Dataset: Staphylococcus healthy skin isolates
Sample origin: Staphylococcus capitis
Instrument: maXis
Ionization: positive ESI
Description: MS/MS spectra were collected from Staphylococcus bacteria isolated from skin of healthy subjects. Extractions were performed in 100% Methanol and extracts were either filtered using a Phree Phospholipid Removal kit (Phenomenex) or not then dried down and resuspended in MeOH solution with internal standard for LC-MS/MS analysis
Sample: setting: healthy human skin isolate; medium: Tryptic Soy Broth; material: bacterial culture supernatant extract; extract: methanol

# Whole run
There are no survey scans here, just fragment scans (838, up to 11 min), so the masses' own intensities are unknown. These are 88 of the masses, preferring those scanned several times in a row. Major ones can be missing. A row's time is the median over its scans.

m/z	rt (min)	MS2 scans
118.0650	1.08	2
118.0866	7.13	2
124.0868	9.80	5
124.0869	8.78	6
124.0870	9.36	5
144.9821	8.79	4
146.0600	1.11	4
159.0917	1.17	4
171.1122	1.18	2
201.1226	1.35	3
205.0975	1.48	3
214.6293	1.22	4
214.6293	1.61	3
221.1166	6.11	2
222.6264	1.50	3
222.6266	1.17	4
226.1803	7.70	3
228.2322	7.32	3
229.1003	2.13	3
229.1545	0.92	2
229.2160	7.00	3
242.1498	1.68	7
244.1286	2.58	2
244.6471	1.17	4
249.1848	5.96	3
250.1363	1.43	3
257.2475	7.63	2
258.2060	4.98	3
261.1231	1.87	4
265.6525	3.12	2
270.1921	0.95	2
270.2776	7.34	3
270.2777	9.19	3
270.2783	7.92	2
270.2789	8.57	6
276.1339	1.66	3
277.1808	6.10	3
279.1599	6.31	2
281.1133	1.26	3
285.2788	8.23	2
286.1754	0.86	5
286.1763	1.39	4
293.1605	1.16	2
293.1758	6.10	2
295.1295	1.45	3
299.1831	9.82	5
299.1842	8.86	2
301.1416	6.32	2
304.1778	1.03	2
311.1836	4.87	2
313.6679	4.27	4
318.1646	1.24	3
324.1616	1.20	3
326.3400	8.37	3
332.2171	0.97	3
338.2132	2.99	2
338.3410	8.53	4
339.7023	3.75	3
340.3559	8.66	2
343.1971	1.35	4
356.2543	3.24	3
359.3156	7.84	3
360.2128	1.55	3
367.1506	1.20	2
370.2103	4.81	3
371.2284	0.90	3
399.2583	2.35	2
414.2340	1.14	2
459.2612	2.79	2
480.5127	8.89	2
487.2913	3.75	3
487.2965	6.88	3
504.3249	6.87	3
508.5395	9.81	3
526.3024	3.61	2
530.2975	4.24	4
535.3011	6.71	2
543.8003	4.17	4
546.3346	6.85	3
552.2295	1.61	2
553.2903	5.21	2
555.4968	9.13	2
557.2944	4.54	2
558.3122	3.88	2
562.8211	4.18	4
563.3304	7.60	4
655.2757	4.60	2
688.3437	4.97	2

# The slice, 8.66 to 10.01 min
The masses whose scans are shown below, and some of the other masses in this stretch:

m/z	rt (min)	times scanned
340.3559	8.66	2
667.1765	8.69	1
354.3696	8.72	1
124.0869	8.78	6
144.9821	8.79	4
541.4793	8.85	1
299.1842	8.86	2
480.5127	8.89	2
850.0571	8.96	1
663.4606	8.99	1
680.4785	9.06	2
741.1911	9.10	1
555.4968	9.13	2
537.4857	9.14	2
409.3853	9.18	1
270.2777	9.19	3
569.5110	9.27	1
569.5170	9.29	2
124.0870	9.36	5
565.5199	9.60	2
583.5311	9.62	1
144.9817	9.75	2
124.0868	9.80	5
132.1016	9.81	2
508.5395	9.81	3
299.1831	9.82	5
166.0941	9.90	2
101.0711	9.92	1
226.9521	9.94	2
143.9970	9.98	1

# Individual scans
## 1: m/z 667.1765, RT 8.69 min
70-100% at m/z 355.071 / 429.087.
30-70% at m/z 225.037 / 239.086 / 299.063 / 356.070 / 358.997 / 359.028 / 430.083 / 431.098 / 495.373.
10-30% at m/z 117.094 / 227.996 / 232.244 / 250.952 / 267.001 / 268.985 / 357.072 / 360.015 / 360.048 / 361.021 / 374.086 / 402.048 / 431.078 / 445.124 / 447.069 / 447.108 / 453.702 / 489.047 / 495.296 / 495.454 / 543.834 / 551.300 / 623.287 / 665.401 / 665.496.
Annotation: Likely siloxane background ion. A better scan would help confirm this.

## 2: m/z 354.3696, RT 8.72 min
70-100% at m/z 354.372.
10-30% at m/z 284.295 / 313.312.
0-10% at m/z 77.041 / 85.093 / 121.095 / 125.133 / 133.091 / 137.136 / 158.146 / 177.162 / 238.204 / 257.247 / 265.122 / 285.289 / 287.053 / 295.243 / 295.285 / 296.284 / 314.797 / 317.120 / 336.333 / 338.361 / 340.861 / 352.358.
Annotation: Composition C23H48NO+; not identified further. A better scan would help confirm this.

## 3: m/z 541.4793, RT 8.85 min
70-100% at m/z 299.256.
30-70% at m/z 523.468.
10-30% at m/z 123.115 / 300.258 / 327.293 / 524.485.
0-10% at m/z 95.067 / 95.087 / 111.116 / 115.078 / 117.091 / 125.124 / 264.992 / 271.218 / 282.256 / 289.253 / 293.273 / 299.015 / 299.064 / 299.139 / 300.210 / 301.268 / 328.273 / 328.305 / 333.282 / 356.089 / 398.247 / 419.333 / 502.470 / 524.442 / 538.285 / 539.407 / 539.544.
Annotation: Neutral losses: H2O to 523.468. Fragment formulas: 523.468 C33H63O4+, 299.256 C18H35O3+, 123.115 C9H15+. Best ion formula, uncertain: C33H65O5+.

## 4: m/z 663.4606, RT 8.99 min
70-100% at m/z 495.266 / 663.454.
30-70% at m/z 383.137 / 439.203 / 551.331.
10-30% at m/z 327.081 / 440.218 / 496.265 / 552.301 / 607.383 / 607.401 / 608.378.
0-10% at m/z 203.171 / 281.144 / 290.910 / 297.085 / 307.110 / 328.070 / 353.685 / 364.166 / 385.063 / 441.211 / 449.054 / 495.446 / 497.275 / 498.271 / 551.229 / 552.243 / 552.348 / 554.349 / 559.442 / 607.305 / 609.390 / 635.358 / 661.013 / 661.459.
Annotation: Neutral losses: C4H8 to 607.401. Fragments: 551.331 C34H48O4P+, 495.266 C30H40O4P+. Tentatively Tris(2,4-di-tert-butylphenyl)phosphate, CC(C)(C)c1ccc(OP(=O)(Oc2ccc(C(C)(C)C)cc2C(C)(C)C)Oc2ccc(C(C)(C)C)cc2C(C)(C)C)c(C(C)(C)C)c1 (C42H63O4P, [M+H]+). Likely class: Organic phosphoric acids and derivatives.
Candidates for C42H63O4P [M+H]+, with the chance of each: Tris(2,4-di-tert-butylphenyl)phosphate, CC(C)(C)c1ccc(OP(=O)(Oc2ccc(C(C)(C)C)cc2C(C)(C)C)Oc2ccc(C(C)(C)C)cc2C(C)(C)C)c(C(C)(C)C)c1: 0.62; not listed: 0.38

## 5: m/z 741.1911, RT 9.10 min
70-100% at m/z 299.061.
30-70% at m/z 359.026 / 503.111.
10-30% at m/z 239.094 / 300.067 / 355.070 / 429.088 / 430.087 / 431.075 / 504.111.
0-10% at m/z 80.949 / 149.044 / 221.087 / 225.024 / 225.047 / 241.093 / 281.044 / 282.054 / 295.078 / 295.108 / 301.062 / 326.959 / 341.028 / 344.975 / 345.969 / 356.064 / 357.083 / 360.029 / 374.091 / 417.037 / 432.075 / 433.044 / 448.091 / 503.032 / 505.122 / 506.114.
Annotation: Likely siloxane background ion.

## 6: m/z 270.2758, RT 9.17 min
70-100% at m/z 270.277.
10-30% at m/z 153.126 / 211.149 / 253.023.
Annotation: Best ion formula, uncertain: C17H36NO+. A better scan would help confirm this.

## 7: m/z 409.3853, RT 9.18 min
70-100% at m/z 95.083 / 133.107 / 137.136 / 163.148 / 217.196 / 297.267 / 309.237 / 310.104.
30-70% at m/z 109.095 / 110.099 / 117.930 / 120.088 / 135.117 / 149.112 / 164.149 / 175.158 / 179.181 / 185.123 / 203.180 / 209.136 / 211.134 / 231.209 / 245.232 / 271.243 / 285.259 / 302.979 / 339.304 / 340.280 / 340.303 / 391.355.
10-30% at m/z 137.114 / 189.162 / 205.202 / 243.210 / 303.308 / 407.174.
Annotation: Best ion formula, uncertain: C30H49+. This spectrum alone may not be enough to confirm it.

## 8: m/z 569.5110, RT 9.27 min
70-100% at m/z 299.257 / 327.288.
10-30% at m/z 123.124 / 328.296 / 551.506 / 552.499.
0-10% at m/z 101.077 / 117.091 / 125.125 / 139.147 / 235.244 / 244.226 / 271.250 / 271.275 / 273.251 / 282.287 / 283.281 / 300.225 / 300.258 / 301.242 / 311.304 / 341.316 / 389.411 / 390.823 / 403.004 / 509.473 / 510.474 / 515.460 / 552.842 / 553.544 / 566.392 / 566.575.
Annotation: Fragments: 551.506 C35H67O4+, 327.288 C20H39O3+, 299.257 C18H35O3+, 117.091 C6H13O2+. Best ion formula, uncertain: C35H69O5+.

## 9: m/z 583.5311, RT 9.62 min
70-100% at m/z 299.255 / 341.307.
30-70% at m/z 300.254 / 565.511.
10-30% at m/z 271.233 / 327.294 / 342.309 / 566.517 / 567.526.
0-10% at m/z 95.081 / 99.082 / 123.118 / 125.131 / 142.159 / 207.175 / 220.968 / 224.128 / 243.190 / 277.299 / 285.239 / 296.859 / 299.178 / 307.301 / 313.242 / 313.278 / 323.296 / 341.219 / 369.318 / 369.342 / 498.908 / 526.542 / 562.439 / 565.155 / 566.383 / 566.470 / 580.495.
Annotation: Assigned ions: 341.307 C21H41O3+, 299.255 C18H35O3+, 123.118 C9H15+. Best ion formula, uncertain: C36H71O5+.

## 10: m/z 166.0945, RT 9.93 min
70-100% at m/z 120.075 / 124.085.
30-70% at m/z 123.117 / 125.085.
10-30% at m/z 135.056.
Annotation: Neutral losses: C2H2O to 124.085. No confident formula. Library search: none.

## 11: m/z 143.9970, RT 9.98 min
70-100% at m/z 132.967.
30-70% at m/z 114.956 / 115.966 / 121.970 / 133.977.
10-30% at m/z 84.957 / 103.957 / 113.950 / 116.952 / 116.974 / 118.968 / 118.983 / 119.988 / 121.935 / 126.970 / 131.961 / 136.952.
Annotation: Likely inorganic or metal-containing ion. A better scan would help confirm this.

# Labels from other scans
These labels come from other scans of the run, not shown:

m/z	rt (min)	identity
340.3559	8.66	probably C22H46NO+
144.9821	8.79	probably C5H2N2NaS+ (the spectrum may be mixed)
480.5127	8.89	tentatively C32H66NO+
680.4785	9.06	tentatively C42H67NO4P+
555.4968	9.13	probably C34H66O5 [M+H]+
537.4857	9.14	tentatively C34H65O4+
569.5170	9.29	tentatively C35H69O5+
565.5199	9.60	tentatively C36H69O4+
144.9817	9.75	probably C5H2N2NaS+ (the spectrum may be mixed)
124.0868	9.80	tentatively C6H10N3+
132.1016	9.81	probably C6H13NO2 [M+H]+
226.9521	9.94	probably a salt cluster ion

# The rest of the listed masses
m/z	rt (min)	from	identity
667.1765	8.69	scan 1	probably a siloxane background ion
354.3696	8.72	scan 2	probably C23H48NO+
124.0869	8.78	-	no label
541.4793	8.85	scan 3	tentatively C33H65O5+
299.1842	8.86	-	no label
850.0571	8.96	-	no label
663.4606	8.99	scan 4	tentatively Tris(2,4-di-tert-butylphenyl)phosphate, C42H63O4P [M+H]+, usually a lab contaminant
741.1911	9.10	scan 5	probably a siloxane background ion
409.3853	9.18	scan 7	tentatively C30H49+
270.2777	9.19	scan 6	tentatively C17H36NO+
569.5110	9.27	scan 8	tentatively C35H69O5+
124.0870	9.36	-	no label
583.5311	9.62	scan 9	tentatively C36H71O5+
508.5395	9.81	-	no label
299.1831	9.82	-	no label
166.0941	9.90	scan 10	no label
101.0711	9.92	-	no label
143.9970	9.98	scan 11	probably an inorganic or metal-containing ion